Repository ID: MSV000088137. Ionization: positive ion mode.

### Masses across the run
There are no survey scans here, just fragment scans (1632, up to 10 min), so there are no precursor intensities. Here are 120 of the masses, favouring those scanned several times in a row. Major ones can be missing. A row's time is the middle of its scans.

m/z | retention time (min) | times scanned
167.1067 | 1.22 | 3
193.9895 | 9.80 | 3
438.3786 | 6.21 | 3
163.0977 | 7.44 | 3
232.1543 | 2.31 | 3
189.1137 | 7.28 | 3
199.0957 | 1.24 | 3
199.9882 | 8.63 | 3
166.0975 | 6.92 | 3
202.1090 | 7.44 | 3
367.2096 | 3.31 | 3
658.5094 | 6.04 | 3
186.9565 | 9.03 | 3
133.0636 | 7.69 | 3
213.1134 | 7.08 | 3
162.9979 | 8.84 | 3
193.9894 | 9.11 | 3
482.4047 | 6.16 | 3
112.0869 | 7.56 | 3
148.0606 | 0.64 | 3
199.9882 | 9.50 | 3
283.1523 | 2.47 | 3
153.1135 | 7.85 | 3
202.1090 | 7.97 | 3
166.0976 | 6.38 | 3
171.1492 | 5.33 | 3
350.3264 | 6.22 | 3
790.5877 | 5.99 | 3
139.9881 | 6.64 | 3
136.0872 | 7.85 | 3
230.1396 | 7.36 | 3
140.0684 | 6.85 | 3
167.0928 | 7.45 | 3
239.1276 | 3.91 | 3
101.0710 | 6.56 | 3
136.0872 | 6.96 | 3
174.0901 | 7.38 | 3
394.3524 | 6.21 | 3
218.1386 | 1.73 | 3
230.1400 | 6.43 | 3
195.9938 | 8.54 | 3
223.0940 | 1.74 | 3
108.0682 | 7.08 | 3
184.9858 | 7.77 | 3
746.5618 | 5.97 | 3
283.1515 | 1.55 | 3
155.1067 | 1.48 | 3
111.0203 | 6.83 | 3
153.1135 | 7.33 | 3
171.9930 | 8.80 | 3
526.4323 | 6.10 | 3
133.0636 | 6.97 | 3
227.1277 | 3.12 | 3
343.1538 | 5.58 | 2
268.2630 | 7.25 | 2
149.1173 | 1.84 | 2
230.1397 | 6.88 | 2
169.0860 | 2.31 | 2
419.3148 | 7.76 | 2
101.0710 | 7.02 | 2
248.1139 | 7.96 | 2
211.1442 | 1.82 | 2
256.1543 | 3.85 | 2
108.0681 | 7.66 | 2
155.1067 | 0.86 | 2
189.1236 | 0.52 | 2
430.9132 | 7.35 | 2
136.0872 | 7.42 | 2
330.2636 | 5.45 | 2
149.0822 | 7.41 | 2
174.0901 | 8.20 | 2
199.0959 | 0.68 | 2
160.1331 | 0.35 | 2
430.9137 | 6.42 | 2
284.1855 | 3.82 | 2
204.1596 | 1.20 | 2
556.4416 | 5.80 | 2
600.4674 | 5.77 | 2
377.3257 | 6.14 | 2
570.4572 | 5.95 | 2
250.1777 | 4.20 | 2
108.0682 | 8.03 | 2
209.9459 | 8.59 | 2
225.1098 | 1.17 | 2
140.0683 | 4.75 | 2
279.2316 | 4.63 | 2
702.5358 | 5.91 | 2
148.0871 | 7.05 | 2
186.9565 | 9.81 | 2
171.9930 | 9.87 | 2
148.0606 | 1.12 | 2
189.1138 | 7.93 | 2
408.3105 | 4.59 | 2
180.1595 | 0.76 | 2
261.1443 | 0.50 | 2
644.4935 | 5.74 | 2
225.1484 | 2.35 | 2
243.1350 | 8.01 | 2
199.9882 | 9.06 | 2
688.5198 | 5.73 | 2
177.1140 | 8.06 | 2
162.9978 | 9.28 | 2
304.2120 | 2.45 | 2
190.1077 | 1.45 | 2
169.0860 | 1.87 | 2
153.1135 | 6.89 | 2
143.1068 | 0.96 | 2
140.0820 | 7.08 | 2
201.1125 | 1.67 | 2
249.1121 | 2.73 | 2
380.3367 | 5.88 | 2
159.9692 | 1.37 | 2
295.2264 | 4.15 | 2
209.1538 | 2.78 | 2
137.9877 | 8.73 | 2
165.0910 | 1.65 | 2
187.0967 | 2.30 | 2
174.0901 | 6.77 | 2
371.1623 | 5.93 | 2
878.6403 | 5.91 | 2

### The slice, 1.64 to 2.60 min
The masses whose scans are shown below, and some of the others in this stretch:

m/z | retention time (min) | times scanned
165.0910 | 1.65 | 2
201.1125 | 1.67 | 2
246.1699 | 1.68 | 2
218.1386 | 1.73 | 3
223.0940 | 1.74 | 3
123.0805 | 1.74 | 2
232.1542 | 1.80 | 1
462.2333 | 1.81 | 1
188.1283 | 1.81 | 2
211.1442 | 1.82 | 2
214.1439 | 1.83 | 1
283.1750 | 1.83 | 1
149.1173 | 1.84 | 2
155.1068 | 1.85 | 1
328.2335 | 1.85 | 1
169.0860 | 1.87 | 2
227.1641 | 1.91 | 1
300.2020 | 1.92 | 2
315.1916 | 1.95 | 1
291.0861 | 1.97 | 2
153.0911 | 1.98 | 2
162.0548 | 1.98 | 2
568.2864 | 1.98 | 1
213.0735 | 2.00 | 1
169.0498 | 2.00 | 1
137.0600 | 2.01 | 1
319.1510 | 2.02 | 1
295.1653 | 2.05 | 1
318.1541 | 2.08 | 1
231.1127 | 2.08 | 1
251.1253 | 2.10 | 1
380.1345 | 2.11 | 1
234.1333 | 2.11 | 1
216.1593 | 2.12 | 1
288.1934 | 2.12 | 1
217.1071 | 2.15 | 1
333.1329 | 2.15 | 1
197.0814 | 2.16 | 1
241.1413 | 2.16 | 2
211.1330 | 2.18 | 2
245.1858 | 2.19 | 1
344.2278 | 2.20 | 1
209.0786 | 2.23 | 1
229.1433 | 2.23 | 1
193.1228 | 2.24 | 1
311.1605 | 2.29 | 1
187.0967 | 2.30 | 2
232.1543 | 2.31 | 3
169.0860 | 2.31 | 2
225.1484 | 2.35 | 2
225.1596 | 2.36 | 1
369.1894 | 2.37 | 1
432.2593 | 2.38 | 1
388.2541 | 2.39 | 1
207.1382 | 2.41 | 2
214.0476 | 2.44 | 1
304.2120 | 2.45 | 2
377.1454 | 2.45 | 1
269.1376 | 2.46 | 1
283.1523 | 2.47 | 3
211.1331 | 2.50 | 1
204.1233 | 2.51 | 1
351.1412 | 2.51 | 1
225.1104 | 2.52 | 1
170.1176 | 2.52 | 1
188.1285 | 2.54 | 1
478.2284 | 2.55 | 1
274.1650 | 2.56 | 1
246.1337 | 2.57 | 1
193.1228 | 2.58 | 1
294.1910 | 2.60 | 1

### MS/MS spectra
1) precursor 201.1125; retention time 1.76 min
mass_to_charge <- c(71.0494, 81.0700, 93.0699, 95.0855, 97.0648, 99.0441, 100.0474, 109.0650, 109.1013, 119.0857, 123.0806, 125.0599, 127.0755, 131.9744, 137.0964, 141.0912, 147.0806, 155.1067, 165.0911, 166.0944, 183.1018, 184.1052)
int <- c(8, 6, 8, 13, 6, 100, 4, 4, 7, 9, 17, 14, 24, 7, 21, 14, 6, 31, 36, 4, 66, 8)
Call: The ion is C10H17O4+.
Annotated peaks: m/z 183.1018 C10H15O3+ (loss of H2O); m/z 165.0911 C10H13O2+ (loss of 2 H2O); m/z 155.1067 C9H15O2+ (loss of CH2O2); m/z 147.0806 C10H11O+ (loss of 3 H2O); m/z 141.0912 C8H13O2+ (loss of C2H4O2); m/z 137.0964 C9H13O+ (loss of CH2O2 + H2O); m/z 127.0755 C7H11O2+ (loss of C3H6O2); m/z 125.0599 C7H9O2+ (loss of C3H8O2); m/z 123.0806 C8H11O+ (loss of C2H6O3); m/z 119.0857 C9H11+; m/z 109.1013 C8H13+ (loss of C2H4O4); m/z 99.0441 C5H7O2+; m/z 97.0648 C6H9O+; m/z 95.0855 C7H11+; m/z 93.0699 C7H9+; m/z 81.0700 C6H9+; m/z 71.0494 C4H7O+

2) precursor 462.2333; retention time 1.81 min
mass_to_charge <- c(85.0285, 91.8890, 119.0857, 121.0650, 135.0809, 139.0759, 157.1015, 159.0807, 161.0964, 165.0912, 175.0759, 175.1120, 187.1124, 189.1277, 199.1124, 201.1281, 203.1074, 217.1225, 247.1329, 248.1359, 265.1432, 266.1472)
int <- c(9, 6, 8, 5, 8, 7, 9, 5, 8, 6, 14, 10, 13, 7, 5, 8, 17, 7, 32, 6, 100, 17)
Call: Ion C21H36NO10+, likely [M+NH4]+ of C21H32O10; structure open.
Annotated peaks: m/z 265.1432 C15H21O4+; m/z 247.1329 C15H19O3+; m/z 217.1225 C14H17O2+; m/z 203.1074 C13H15O2+; m/z 201.1281 C14H17O+; m/z 199.1124 C14H15O+; m/z 189.1277 C13H17O+; m/z 187.1124 C13H15O+; m/z 175.1120 C12H15O+; m/z 175.0759 C11H11O2+; m/z 165.0912 C10H13O2+; m/z 161.0964 C11H13O+; m/z 159.0807 C11H11O+; m/z 157.1015 C12H13+; m/z 139.0759 C8H11O2+; m/z 135.0809 C9H11O+; m/z 121.0650 C8H9O+; m/z 119.0857 C9H11+; m/z 85.0285 C4H5O2+
Chance of each structure for C21H32O10 [M+NH4]+: dihydrophaseic acid 4-O-glucoside, CC(C=CC1(O)C2(C)COC1(C)CC(OC1OC(CO)C(O)C(O)C1O)C2)=CC(=O)O 27%; CC1C2(OC3OC(CO)C(O)C(O)C3O)CC34CC(=O)OC3(CC(O)C4C)C1(C)CO2 5%; not listed 68%

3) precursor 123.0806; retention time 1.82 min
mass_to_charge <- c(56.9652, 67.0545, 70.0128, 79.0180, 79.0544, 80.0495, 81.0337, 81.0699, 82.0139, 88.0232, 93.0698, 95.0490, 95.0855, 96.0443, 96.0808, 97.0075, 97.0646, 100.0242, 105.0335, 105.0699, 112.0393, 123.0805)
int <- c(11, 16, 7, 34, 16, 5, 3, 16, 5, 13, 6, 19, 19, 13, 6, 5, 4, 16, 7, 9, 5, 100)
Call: Ion C8H11O+, likely [M+H]+ of C8H10O; structure open.
Annotated peaks: m/z 123.0805 C8H11O+ precursor; m/z 105.0699 C8H9+ (loss of H2O); m/z 97.0646 C6H9O+ (loss of C2H2); m/z 95.0855 C7H11+ (loss of CO); m/z 95.0490 C6H7O+ (loss of C2H4); m/z 93.0698 C7H9+ (loss of CH2O); m/z 81.0699 C6H9+ (loss of C2H2O); m/z 81.0337 C5H5O+ (loss of C3H6); m/z 79.0544 C6H7+ (loss of C2H4O); m/z 79.0180 C5H3O+ (loss of C3H8); m/z 67.0545 C5H7+ (loss of C3H4O)

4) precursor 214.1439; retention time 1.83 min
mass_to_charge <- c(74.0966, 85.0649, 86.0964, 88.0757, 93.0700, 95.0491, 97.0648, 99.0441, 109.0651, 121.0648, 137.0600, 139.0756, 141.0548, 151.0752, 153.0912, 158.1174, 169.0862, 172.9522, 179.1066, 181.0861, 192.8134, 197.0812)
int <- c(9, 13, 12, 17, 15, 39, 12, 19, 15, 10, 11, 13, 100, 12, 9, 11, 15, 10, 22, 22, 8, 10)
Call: Ion C11H20NO3+, likely [M+NH4]+ of C11H16O3; structure open.
Annotated peaks: m/z 179.1066 C11H15O2+ (loss of H2O + NH3); m/z 169.0862 C9H13O3+ (loss of C2H7N); m/z 158.1174 C8H16NO2+ (loss of C3H4O); m/z 153.0912 C9H13O2+ (loss of C2H7NO); m/z 151.0752 C9H11O2+; m/z 141.0548 C7H9O3+ (loss of C4H11N); m/z 139.0756 C8H11O2+ (loss of C3H9NO); m/z 137.0600 C8H9O2+; m/z 121.0648 C8H9O+; m/z 109.0651 C7H9O+; m/z 99.0441 C5H7O2+; m/z 97.0648 C6H9O+; m/z 95.0491 C6H7O+; m/z 93.0700 C7H9+; m/z 85.0649 C5H9O+

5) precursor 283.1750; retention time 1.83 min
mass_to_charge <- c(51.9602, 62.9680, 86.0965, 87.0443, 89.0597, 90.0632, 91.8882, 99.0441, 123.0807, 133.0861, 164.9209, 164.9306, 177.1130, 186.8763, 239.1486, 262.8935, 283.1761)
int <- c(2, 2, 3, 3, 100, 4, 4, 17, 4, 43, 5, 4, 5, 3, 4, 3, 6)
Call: C12H26O7, [M+H]+: Hexaethylene glycol or an isomer (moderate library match). OCCOCCOCCOCCOCCOCCO.
Annotated peaks: m/z 283.1761 C12H27O7+ precursor; m/z 239.1486 C10H23O6+ (loss of C2H4O); m/z 177.1130 C8H17O4+; m/z 133.0861 C6H13O3+; m/z 89.0597 C4H9O2+; m/z 87.0443 C4H7O2+

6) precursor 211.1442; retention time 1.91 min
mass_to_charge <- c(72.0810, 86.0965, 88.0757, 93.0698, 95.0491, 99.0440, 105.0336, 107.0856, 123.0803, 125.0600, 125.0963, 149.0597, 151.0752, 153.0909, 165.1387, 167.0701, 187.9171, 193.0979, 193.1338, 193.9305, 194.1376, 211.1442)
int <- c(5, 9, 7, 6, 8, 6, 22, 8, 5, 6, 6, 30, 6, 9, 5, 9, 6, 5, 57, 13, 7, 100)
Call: The ion is C11H19N2O2+.
Annotated peaks: m/z 211.1442 C11H19N2O2+ precursor; m/z 193.1338 C11H17N2O+ (loss of H2O); m/z 165.1387 C10H17N2+ (loss of CH2O2); m/z 153.0909 C9H13O2+ (loss of C2H6N2); m/z 151.0752 C9H11O2+ (loss of C2H8N2); m/z 125.0963 C8H13O+ (loss of C3H6N2O); m/z 125.0600 C7H9O2+ (loss of C4H10N2); m/z 123.0803 C8H11O+ (loss of C3H8N2O); m/z 107.0856 C8H11+; m/z 105.0336 C7H5O+; m/z 99.0440 C5H7O2+; m/z 95.0491 C6H7O+; m/z 93.0698 C7H9+; m/z 88.0757 C4H10NO+; m/z 86.0965 C5H12N+; m/z 72.0810 C4H10N+

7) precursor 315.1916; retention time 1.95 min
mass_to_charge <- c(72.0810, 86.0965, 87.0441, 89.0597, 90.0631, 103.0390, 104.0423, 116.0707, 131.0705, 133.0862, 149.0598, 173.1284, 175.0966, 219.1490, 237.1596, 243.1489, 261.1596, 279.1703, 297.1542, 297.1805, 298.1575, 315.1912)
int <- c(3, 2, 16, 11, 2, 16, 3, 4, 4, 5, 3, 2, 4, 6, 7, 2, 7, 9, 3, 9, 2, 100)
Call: Ion C15H27N2O5+, likely [M+H]+ of C15H26N2O5; structure open.
Annotated peaks: m/z 315.1912 C15H27N2O5+ precursor; m/z 297.1805 C15H25N2O4+ (loss of H2O); m/z 279.1703 C15H23N2O3+ (loss of 2 H2O); m/z 261.1596 C15H21N2O2+ (loss of 3 H2O); m/z 243.1489 C15H19N2O+; m/z 237.1596 C13H21N2O2+ (loss of C2H6O3); m/z 219.1490 C13H19N2O+; m/z 175.0966 C8H15O4+; m/z 173.1284 C8H17N2O2+; m/z 149.0598 C9H9O2+; m/z 133.0862 C6H13O3+; m/z 131.0705 C6H11O3+; m/z 116.0707 C5H10NO2+; m/z 103.0390 C4H7O3+; m/z 89.0597 C4H9O2+; m/z 87.0441 C4H7O2+; m/z 86.0965 C5H12N+; m/z 72.0810 C4H10N+

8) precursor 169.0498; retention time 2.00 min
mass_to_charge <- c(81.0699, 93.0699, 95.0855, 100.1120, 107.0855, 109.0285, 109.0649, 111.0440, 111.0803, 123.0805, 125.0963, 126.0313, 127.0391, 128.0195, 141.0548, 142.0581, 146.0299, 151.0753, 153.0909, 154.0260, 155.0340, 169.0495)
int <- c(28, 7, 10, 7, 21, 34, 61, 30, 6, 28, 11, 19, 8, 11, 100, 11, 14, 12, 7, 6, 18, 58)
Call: Ion C8H9O4+, likely [M+H]+ of C8H8O4; structure open.
Annotated peaks: m/z 169.0495 C8H9O4+ precursor; m/z 155.0340 C7H7O4+ (loss of CH2); m/z 141.0548 C7H9O3+ (loss of CO); m/z 127.0391 C6H7O3+ (loss of C2H2O); m/z 126.0313 C6H6O3+•; m/z 111.0440 C6H7O2+ (loss of C2H2O2); m/z 109.0285 C6H5O2+ (loss of C2H4O2); m/z 81.0699 C6H9+ (loss of C2O4)
Chance of each structure for C8H8O4 [M+H]+: 2,6-Dimethoxyquinone, COC1=CC(=O)C=C(OC)C1=O 18%; 2,5-Dimethoxy-1,4-benzoquinone, COC1=CC(=O)C(OC)=CC1=O 14%; 4,5-dimethoxycyclohexa-3,5-diene-1,2-dione, COC1=CC(=O)C(=O)C=C1OC 5%; 3,5-dimethoxycyclohexa-3,5-diene-1,2-dione, COC1=CC(=O)C(=O)C(OC)=C1 4%; not listed 59%

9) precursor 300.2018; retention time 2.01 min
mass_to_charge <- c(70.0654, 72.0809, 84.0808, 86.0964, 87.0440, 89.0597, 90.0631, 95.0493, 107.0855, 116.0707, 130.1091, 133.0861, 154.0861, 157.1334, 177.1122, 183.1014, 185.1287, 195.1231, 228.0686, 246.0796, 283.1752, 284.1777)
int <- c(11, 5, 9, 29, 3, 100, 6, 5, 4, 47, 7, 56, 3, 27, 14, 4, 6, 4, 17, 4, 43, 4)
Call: The ion is C12H30NO7+.
Annotated peaks: m/z 283.1752 C12H27O7+ (loss of NH3); m/z 183.1014 C10H15O3+; m/z 133.0861 C6H13O3+; m/z 95.0493 C6H7O+; m/z 89.0597 C4H9O2+

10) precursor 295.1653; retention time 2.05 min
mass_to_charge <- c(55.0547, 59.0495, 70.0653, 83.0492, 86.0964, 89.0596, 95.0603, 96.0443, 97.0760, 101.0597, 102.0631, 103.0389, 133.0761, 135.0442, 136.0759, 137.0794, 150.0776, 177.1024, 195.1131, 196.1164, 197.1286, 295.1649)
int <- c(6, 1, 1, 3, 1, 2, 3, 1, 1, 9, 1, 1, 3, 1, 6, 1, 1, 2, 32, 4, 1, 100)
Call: The ion is C15H23N2O4+.
Annotated peaks: m/z 295.1649 C15H23N2O4+ precursor; m/z 195.1131 C10H15N2O2+; m/z 177.1024 C10H13N2O+; m/z 136.0759 C8H10NO+; m/z 133.0761 C8H9N2+; m/z 101.0597 C5H9O2+; m/z 95.0603 C5H7N2+; m/z 83.0492 C5H7O+; m/z 55.0547 C4H7+

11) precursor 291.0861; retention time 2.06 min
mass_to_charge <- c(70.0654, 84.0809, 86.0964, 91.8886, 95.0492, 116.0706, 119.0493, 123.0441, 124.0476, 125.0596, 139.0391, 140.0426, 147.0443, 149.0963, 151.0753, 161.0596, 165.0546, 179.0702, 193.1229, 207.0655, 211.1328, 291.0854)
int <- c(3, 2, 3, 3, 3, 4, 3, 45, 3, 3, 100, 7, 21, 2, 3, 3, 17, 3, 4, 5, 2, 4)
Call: Putatively epicatechin (C15H14O6, [M+H]+): Oc1cc(O)c2c(c1)OC(c1ccc(O)c(O)c1)C(O)C2 Ambiguous: 3`,4,4`,5,7-Pentahydroxyflavan (Oc1cc(O)c2c(c1)OC(c1ccc(O)c(O)c1)CC2O) fits too.
Annotated peaks: m/z 291.0854 C15H15O6+ precursor; m/z 207.0655 C11H11O4+ (loss of C4H4O2); m/z 179.0702 C10H11O3+; m/z 165.0546 C9H9O3+; m/z 161.0596 C10H9O2+; m/z 147.0443 C9H7O2+; m/z 139.0391 C7H7O3+; m/z 123.0441 C7H7O2+; m/z 119.0493 C8H7O+; m/z 95.0492 C6H7O+

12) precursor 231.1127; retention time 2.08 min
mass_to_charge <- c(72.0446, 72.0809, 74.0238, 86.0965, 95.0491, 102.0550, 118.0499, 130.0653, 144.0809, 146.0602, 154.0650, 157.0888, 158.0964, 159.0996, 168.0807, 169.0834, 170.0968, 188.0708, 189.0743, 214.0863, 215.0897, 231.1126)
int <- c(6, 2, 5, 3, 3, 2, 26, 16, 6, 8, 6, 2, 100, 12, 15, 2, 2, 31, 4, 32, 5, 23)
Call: [M+H]+, C13H14N2O2, c1cccc2[nH]c3c(c12)CC(C(=O)O)NC3C, Tetrahydroharman-3-carboxylic acid [level 2].
Annotated peaks: m/z 231.1126 C13H15N2O2+ precursor; m/z 214.0863 C13H12NO2+ (loss of NH3); m/z 188.0708 C11H10NO2+ (loss of C2H5N); m/z 170.0968 C12H12N+ (loss of CH3NO2); m/z 168.0807 C12H10N+ (loss of CH5NO2); m/z 158.0964 C11H12N+ (loss of C2H3NO2); m/z 154.0650 C11H8N+ (loss of C2H7NO2); m/z 146.0602 C9H8NO+ (loss of C4H7NO); m/z 144.0809 C10H10N+ (loss of C3H5NO2); m/z 130.0653 C9H8N+ indolylmethyl (quinolinium); m/z 102.0550 C4H8NO2+; m/z 74.0238 C2H4NO2+

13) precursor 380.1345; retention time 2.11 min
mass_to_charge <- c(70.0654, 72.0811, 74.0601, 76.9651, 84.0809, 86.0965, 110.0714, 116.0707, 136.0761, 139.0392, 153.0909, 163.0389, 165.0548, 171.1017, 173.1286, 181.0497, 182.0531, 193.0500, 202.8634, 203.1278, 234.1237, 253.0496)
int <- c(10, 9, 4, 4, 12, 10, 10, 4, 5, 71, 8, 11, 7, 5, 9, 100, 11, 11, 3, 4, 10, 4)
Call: Ion C18H22NO8+, likely [M+NH4]+ of C18H18O8; structure open.
Annotated peaks: m/z 193.0500 C10H9O4+; m/z 181.0497 C9H9O4+; m/z 171.1017 C9H15O3+; m/z 165.0548 C9H9O3+; m/z 163.0389 C9H7O3+; m/z 153.0909 C9H13O2+; m/z 139.0392 C7H7O3+

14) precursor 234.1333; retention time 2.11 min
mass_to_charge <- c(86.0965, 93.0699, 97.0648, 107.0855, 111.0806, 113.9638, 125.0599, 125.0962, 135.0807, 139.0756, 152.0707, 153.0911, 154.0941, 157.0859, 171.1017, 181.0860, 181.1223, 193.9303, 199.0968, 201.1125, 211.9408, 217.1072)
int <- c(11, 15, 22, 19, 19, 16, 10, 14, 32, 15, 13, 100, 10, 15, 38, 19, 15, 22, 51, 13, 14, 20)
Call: The ion is C10H20NO5+.
Annotated peaks: m/z 217.1072 C10H17O5+ (loss of NH3); m/z 199.0968 C10H15O4+ (loss of H2O + NH3); m/z 181.0860 C10H13O3+ (loss of 2 H2O + NH3); m/z 171.1017 C9H15O3+ (loss of CH5NO2); m/z 157.0859 C8H13O3+ (loss of C2H7NO2); m/z 153.0911 C9H13O2+; m/z 152.0707 C8H10NO2+; m/z 139.0756 C8H11O2+; m/z 135.0807 C9H11O+; m/z 125.0962 C8H13O+; m/z 125.0599 C7H9O2+; m/z 111.0806 C7H11O+; m/z 107.0855 C8H11+; m/z 97.0648 C6H9O+; m/z 93.0699 C7H9+

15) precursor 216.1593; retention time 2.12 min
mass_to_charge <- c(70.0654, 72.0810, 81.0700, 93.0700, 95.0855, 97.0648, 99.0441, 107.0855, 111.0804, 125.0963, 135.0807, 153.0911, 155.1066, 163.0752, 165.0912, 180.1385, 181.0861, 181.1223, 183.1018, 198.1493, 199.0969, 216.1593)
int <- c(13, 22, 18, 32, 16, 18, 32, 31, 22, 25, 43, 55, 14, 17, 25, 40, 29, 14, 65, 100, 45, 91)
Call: Ion C11H22NO3+, likely [M+H]+ of C11H21NO3; structure open.
Annotated peaks: m/z 216.1593 C11H22NO3+ precursor; m/z 198.1493 C11H20NO2+ (loss of H2O); m/z 181.1223 C11H17O2+ (loss of H2O + NH3); m/z 180.1385 C11H18NO+ (loss of 2 H2O); m/z 155.1066 C9H15O2+ (loss of C2H7NO); m/z 153.0911 C9H13O2+; m/z 135.0807 C9H11O+; m/z 125.0963 C8H13O+ (loss of C3H9NO2); m/z 111.0804 C7H11O+; m/z 107.0855 C8H11+; m/z 99.0441 C5H7O2+; m/z 97.0648 C6H9O+; m/z 95.0855 C7H11+; m/z 93.0700 C7H9+; m/z 81.0700 C6H9+; m/z 72.0810 C4H10N+; m/z 70.0654 C4H8N+

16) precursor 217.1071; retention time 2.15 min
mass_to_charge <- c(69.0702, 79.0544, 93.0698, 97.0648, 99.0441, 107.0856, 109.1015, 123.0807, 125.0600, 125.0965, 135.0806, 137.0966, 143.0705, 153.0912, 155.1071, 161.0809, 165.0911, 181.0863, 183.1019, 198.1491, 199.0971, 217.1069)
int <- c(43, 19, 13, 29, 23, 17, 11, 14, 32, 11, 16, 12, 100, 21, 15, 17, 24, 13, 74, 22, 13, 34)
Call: The ion is C10H17O5+.
Annotated peaks: m/z 217.1069 C10H17O5+ precursor; m/z 199.0971 C10H15O4+ (loss of H2O); m/z 181.0863 C10H13O3+ (loss of 2 H2O); m/z 161.0809 C7H13O4+ (loss of C3H4O); m/z 155.1071 C9H15O2+ (loss of CH2O3); m/z 153.0912 C9H13O2+ (loss of CH2O2 + H2O); m/z 143.0705 C7H11O3+ (loss of C3H6O2); m/z 137.0966 C9H13O+ (loss of CH4O4); m/z 135.0806 C9H11O+; m/z 125.0965 C8H13O+ (loss of C2H4O4); m/z 125.0600 C7H9O2+ (loss of C3H8O3); m/z 123.0807 C8H11O+ (loss of C2H6O4); m/z 109.1015 C8H13+; m/z 107.0856 C8H11+; m/z 99.0441 C5H7O2+; m/z 97.0648 C6H9O+; m/z 93.0698 C7H9+; m/z 79.0544 C6H7+; m/z 69.0702 C5H9+

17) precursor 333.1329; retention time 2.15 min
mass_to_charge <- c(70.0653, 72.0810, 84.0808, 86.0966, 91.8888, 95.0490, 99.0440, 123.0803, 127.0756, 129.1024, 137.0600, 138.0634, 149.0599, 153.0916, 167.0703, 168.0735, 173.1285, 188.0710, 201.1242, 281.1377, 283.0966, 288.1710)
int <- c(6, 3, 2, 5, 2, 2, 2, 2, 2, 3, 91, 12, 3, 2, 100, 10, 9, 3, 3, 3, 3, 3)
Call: The ion is C18H21O6+.
Annotated peaks: m/z 167.0703 C9H11O3+; m/z 137.0600 C8H9O2+

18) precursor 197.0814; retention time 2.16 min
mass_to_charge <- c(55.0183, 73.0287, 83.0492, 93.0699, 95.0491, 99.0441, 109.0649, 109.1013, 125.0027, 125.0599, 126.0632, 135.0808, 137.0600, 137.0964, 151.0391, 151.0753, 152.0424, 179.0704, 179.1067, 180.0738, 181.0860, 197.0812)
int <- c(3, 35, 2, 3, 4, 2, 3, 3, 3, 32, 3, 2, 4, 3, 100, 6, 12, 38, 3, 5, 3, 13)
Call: Ion C10H13O4+, likely [M+H]+ of C10H12O4; structure open.
Annotated peaks: m/z 197.0812 C10H13O4+ precursor; m/z 179.0704 C10H11O3+ (loss of H2O); m/z 151.0753 C9H11O2+ (loss of CH2O2); m/z 151.0391 C8H7O3+ (loss of C2H6O); m/z 137.0600 C8H9O2+ (loss of C2H4O2); m/z 125.0599 C7H9O2+ (loss of C3H4O2); m/z 95.0491 C6H7O+; m/z 73.0287 C3H5O2+
Chance of each structure for C10H12O4 [M+H]+: beta-Hydroxypropiovanillone, COc1cc(C(=O)CCO)ccc1O 12%; not listed 88%

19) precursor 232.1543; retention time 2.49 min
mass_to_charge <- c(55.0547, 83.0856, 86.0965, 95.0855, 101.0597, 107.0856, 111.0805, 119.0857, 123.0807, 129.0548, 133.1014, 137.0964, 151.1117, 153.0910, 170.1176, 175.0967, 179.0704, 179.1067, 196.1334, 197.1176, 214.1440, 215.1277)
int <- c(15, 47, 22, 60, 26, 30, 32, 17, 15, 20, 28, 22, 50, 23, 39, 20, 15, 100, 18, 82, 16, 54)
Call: The ion is C11H22NO4+.
Annotated peaks: m/z 215.1277 C11H19O4+ (loss of NH3); m/z 214.1440 C11H20NO3+ (loss of H2O); m/z 197.1176 C11H17O3+ (loss of H2O + NH3); m/z 196.1334 C11H18NO2+ (loss of 2 H2O); m/z 179.1067 C11H15O2+ (loss of 2 H2O + NH3); m/z 175.0967 C8H15O4+ (loss of C3H7N); m/z 170.1176 C9H16NO2+ (loss of C2H6O2); m/z 153.0910 C9H13O2+; m/z 151.1117 C10H15O+; m/z 137.0964 C9H13O+; m/z 133.1014 C10H13+; m/z 129.0548 C6H9O3+; m/z 123.0807 C8H11O+; m/z 119.0857 C9H11+; m/z 111.0805 C7H11O+; m/z 107.0856 C8H11+; m/z 101.0597 C5H9O2+; m/z 95.0855 C7H11+; m/z 83.0856 C6H11+; m/z 55.0547 C4H7+

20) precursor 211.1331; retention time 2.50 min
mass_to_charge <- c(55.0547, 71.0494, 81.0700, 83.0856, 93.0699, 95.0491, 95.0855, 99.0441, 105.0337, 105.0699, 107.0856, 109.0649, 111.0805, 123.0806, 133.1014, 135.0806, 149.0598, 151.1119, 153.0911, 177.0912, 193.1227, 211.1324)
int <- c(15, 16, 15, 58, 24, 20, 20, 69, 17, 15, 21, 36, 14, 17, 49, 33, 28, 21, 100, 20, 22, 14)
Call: The ion is best explained as C12H19O3+.
Annotated peaks: m/z 211.1324 C12H19O3+ precursor; m/z 193.1227 C12H17O2+ (loss of H2O); m/z 177.0912 C11H13O2+; m/z 153.0911 C9H13O2+ (loss of C3H6O); m/z 151.1119 C10H15O+ (loss of C2H4O2); m/z 149.0598 C9H9O2+; m/z 135.0806 C9H11O+ (loss of C3H8O2); m/z 133.1014 C10H13+ (loss of C2H6O3); m/z 123.0806 C8H11O+ (loss of C4H8O2); m/z 111.0805 C7H11O+; m/z 109.0649 C7H9O+; m/z 107.0856 C8H11+; m/z 105.0699 C8H9+; m/z 105.0337 C7H5O+; m/z 99.0441 C5H7O2+; m/z 95.0855 C7H11+; m/z 95.0491 C6H7O+; m/z 93.0699 C7H9+; m/z 83.0856 C6H11+; m/z 81.0700 C6H9+; m/z 71.0494 C4H7O+; m/z 55.0547 C4H7+

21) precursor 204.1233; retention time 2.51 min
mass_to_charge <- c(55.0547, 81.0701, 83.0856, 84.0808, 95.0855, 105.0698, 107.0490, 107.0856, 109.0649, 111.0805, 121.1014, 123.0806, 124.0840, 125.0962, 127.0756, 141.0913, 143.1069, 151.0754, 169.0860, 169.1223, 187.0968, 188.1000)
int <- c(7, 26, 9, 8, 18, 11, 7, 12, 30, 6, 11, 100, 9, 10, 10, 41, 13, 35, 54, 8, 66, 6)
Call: The ion is C9H18NO4+.
Annotated peaks: m/z 187.0968 C9H15O4+ (loss of NH3); m/z 169.0860 C9H13O3+ (loss of H2O + NH3); m/z 151.0754 C9H11O2+ (loss of 2 H2O + NH3); m/z 143.1069 C8H15O2+ (loss of CH3NO2); m/z 141.0913 C8H13O2+ (loss of CH5NO2); m/z 127.0756 C7H11O2+ (loss of C2H7NO2); m/z 125.0962 C8H13O+ (loss of CH5NO3); m/z 123.0806 C8H11O+; m/z 111.0805 C7H11O+ (loss of C2H7NO3); m/z 109.0649 C7H9O+; m/z 107.0856 C8H11+; m/z 107.0490 C7H7O+; m/z 105.0698 C8H9+; m/z 95.0855 C7H11+; m/z 83.0856 C6H11+; m/z 81.0701 C6H9+; m/z 55.0547 C4H7+

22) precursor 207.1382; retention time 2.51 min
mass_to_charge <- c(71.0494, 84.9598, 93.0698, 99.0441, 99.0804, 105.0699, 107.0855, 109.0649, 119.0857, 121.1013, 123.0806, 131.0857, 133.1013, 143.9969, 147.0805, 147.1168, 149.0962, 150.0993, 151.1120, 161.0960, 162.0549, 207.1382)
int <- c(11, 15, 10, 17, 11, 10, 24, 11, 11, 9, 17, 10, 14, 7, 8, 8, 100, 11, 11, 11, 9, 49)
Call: The ion is C13H19O2+.
Annotated peaks: m/z 207.1382 C13H19O2+ precursor; m/z 161.0960 C11H13O+ (loss of C2H6O); m/z 151.1120 C10H15O+ (loss of C3H4O); m/z 149.0962 C10H13O+ (loss of C3H6O); m/z 147.1168 C11H15+ (loss of C2H4O2); m/z 147.0805 C10H11O+ (loss of C3H8O); m/z 133.1013 C10H13+ (loss of C3H6O2); m/z 131.0857 C10H11+ (loss of C3H8O2); m/z 123.0806 C8H11O+ (loss of C5H8O); m/z 121.1013 C9H13+ (loss of C4H6O2); m/z 119.0857 C9H11+ (loss of C4H8O2); m/z 109.0649 C7H9O+ (loss of C6H10O); m/z 107.0855 C8H11+; m/z 105.0699 C8H9+; m/z 99.0804 C6H11O+; m/z 99.0441 C5H7O2+; m/z 93.0698 C7H9+; m/z 71.0494 C4H7O+

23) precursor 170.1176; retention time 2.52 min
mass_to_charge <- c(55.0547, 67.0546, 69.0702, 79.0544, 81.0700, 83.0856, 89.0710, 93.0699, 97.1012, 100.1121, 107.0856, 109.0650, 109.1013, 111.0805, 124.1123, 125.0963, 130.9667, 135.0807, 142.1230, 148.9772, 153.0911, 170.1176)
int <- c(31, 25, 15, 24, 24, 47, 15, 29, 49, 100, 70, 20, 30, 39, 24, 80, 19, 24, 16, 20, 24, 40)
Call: The ion is C9H16NO2+.
Annotated peaks: m/z 170.1176 C9H16NO2+ precursor; m/z 153.0911 C9H13O2+ (loss of NH3); m/z 142.1230 C8H16NO+ (loss of CO); m/z 135.0807 C9H11O+ (loss of H2O + NH3); m/z 125.0963 C8H13O+ (loss of CH3NO); m/z 124.1123 C8H14N+ (loss of CH2O2); m/z 111.0805 C7H11O+ (loss of C2H5NO); m/z 109.1013 C8H13+ (loss of CH3NO2); m/z 109.0650 C7H9O+ (loss of C2H7NO); m/z 107.0856 C8H11+ (loss of CH5NO2); m/z 100.1121 C6H14N+ (loss of C3H2O2); m/z 97.1012 C7H13+ (loss of C2H3NO2); m/z 93.0699 C7H9+ (loss of C2H7NO2); m/z 83.0856 C6H11+ (loss of C3H5NO2); m/z 81.0700 C6H9+ (loss of C3H7NO2); m/z 79.0544 C6H7+ (loss of C3H9NO2); m/z 69.0702 C5H9+; m/z 67.0546 C5H7+; m/z 55.0547 C4H7+

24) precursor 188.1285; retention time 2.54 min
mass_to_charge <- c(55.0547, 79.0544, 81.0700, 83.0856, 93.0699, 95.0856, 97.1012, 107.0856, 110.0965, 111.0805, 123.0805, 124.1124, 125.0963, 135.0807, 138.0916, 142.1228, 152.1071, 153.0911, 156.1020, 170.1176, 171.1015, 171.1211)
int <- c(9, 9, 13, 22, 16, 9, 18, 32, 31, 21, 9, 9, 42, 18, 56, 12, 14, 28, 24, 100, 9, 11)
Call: Ion C9H18NO3+, likely [M+H]+ of C9H17NO3; structure open.
Annotated peaks: m/z 171.1015 C9H15O3+ (loss of NH3); m/z 170.1176 C9H16NO2+ (loss of H2O); m/z 156.1020 C8H14NO2+ (loss of CH4O); m/z 153.0911 C9H13O2+ (loss of H2O + NH3); m/z 152.1071 C9H14NO+ (loss of 2 H2O); m/z 142.1228 C8H16NO+ (loss of CH2O2); m/z 138.0916 C8H12NO+; m/z 135.0807 C9H11O+ (loss of 2 H2O + NH3); m/z 125.0963 C8H13O+ (loss of CH5NO2); m/z 124.1124 C8H14N+ (loss of CH2O2 + H2O); m/z 123.0805 C8H11O+; m/z 111.0805 C7H11O+ (loss of C2H7NO2); m/z 110.0965 C7H12N+ (loss of C2H6O3); m/z 107.0856 C8H11+; m/z 97.1012 C7H13+ (loss of C2H5NO3); m/z 95.0856 C7H11+ (loss of C2H7NO3); m/z 93.0699 C7H9+; m/z 83.0856 C6H11+; m/z 81.0700 C6H9+; m/z 79.0544 C6H7+; m/z 55.0547 C4H7+
Chance of each structure for C9H17NO3 [M+H]+: 9-amino-9-oxononanoic acid, NC(=O)CCCCCCCC(=O)O 41%; not listed 59%

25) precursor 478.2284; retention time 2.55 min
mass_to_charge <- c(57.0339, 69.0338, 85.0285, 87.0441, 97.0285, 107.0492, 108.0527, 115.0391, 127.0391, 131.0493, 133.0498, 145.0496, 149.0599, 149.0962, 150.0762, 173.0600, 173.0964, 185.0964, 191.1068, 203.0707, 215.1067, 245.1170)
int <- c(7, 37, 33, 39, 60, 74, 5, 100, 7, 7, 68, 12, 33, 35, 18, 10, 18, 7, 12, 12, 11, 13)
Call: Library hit: CC(CCc1ccc(O)cc1)OC1OC(COC2OCC(O)(CO)C2O)C(O)C(O)C1O; C21H32O11; [M+NH4]+. No standard was run, so an isomer is possible.
Annotated peaks: m/z 245.1170 C15H17O3+; m/z 215.1067 C14H15O2+; m/z 203.0707 C12H11O3+; m/z 191.1068 C12H15O2+; m/z 185.0964 C13H13O+; m/z 173.0964 C12H13O+; m/z 173.0600 C11H9O2+; m/z 150.0762 C5H12NO4+; m/z 149.0962 C10H13O+; m/z 149.0599 C9H9O2+; m/z 145.0496 C6H9O4+; m/z 133.0498 C5H9O4+; m/z 131.0493 C9H7O+; m/z 127.0391 C6H7O3+; m/z 115.0391 C5H7O3+; m/z 107.0492 C7H7O+; m/z 97.0285 C5H5O2+; m/z 87.0441 C4H7O2+; m/z 85.0285 C4H5O2+; m/z 69.0338 C4H5O+; m/z 57.0339 C3H5O+

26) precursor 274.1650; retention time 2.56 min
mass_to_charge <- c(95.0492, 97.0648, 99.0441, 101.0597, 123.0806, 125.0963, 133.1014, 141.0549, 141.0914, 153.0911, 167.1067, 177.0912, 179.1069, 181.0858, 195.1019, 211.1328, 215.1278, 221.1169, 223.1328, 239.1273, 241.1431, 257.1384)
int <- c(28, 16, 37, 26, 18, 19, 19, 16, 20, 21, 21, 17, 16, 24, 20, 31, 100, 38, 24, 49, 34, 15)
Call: The ion is C13H24NO5+.
Annotated peaks: m/z 257.1384 C13H21O5+ (loss of NH3); m/z 239.1273 C13H19O4+ (loss of H2O + NH3); m/z 221.1169 C13H17O3+ (loss of 2 H2O + NH3); m/z 215.1278 C11H19O4+ (loss of C2H5NO); m/z 211.1328 C12H19O3+ (loss of CH5NO2); m/z 195.1019 C11H15O3+; m/z 181.0858 C10H13O3+; m/z 179.1069 C11H15O2+; m/z 177.0912 C11H13O2+; m/z 167.1067 C10H15O2+; m/z 153.0911 C9H13O2+; m/z 141.0914 C8H13O2+; m/z 141.0549 C7H9O3+; m/z 133.1014 C10H13+; m/z 125.0963 C8H13O+; m/z 123.0806 C8H11O+; m/z 101.0597 C5H9O2+; m/z 99.0441 C5H7O2+; m/z 97.0648 C6H9O+; m/z 95.0492 C6H7O+

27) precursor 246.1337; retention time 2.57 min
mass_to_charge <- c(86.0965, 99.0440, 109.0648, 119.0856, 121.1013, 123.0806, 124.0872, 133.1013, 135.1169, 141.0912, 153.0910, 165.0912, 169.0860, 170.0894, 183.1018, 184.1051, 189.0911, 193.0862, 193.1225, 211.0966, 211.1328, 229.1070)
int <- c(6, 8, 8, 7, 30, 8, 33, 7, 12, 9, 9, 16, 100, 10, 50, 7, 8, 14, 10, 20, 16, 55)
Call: Ion C11H20NO5+, likely [M+NH4]+ of C11H16O5; structure open.
Annotated peaks: m/z 229.1070 C11H17O5+ (loss of NH3); m/z 211.0966 C11H15O4+ (loss of H2O + NH3); m/z 193.0862 C11H13O3+ (loss of 2 H2O + NH3); m/z 183.1018 C10H15O3+ (loss of CH5NO2); m/z 169.0860 C9H13O3+ (loss of C2H7NO2); m/z 165.0912 C10H13O2+; m/z 153.0910 C9H13O2+ (loss of C2H7NO3); m/z 141.0912 C8H13O2+; m/z 135.1169 C10H15+; m/z 133.1013 C10H13+; m/z 123.0806 C8H11O+; m/z 121.1013 C9H13+; m/z 119.0856 C9H11+; m/z 109.0648 C7H9O+; m/z 99.0440 C5H7O2+

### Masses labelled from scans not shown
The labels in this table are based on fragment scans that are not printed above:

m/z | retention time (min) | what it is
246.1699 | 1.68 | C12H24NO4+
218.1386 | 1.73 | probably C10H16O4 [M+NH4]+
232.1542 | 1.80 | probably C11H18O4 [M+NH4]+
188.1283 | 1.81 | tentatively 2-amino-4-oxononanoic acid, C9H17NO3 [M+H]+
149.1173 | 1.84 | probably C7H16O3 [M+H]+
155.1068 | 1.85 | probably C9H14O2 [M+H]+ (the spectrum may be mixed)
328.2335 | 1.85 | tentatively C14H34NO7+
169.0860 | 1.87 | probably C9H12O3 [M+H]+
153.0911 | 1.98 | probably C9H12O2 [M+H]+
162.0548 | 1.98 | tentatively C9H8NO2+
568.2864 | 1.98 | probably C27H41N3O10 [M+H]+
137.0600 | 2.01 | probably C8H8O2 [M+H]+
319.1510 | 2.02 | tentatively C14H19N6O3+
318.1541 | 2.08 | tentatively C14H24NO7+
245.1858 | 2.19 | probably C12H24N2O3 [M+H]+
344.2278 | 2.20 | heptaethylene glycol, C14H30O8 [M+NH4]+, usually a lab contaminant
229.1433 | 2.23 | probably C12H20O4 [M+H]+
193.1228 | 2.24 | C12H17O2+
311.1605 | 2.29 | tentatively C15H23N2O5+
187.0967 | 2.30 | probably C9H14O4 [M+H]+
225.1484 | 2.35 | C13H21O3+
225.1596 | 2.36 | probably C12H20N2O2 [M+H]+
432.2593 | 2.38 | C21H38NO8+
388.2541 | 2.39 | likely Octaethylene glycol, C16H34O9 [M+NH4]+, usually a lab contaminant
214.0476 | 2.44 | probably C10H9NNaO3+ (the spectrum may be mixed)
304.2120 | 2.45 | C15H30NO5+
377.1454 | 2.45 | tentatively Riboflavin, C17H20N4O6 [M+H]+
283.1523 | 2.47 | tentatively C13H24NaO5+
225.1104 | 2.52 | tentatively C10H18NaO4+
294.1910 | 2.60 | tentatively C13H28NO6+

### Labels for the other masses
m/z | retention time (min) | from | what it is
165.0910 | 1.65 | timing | probably [M+H-2H2O]+ of the molecule that gives 218.1386 (C10H16O4)
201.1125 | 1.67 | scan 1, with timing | probably [M+H]+ of the molecule that gives 218.1386 (C10H16O4)
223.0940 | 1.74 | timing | probably [M+Na]+ of the molecule that gives 218.1386 (C10H16O4)
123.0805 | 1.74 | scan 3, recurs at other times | probably C8H10O [M+H]+ (perhaps background, or a peak's tail)
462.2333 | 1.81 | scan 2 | probably C21H32O10 [M+NH4]+
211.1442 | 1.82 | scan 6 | C11H19N2O2+
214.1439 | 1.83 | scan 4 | probably C11H16O3 [M+NH4]+
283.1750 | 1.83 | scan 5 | tentatively Hexaethylene glycol or an isomer, C12H26O7 [M+H]+, usually a lab contaminant
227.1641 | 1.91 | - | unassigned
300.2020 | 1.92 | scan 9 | C12H30NO7+
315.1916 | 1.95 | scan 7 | probably C15H26N2O5 [M+H]+
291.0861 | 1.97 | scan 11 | putatively epicatechin or an isomer, C15H14O6 [M+H]+
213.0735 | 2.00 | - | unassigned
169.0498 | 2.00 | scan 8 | probably C8H8O4 [M+H]+
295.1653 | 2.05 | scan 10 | C15H23N2O4+
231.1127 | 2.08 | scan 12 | putatively Tetrahydroharman-3-carboxylic acid, C13H14N2O2 [M+H]+
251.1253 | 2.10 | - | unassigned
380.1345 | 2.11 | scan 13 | probably C18H18O8 [M+NH4]+
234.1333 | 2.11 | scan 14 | C10H20NO5+
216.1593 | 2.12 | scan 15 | probably C11H21NO3 [M+H]+
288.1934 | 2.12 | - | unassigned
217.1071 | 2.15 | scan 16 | C10H17O5+
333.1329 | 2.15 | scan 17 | C18H21O6+
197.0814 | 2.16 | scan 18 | probably C10H12O4 [M+H]+
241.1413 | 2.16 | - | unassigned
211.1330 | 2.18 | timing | probably [M+H-H2O]+ of the molecule that gives 229.1433 (C12H20O4)
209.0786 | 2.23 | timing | probably [M+Na]+ of the molecule that gives 187.0967 (C9H14O4)
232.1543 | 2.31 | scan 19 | C11H22NO4+
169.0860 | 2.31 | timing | probably [M+H-H2O]+ of the molecule that gives 187.0967 (C9H14O4)
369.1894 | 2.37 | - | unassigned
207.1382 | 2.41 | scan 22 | C13H19O2+
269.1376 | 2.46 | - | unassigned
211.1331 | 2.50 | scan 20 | C12H19O3+
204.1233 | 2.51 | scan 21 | C9H18NO4+
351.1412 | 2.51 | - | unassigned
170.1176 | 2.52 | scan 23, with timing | probably [M+H-H2O]+ of the molecule that gives 188.1285 (C9H17NO3)
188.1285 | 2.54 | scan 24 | probably C9H17NO3 [M+H]+
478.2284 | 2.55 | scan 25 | putatively CC(CCc1ccc(O)cc1)OC1OC(COC2OCC(O)(CO)C2O)C(O)C(O)C1O or an isomer, C21H32O11 [M+NH4]+
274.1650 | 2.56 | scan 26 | C13H24NO5+
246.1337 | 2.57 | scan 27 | probably C11H16O5 [M+NH4]+
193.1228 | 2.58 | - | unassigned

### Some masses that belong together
- At 1.73 min, 4 masses probably come from one molecule, C10H16O4: 218.1386 [M+NH4]+, 201.1125 [M+H]+, 223.0940 [M+Na]+ and 165.0910 [M+H-2H2O]+.
- At 2.23 min, 2 masses probably come from one molecule, C12H20O4: 229.1433 [M+H]+ and 211.1330 [M+H-H2O]+.
- At 2.30 min, 3 masses probably come from one molecule, C9H14O4: 187.0967 [M+H]+, 209.0786 [M+Na]+ and 169.0860 [M+H-H2O]+.
- At 2.54 min, 2 masses probably come from one molecule, C9H17NO3: 188.1285 [M+H]+ and 170.1176 [M+H-H2O]+.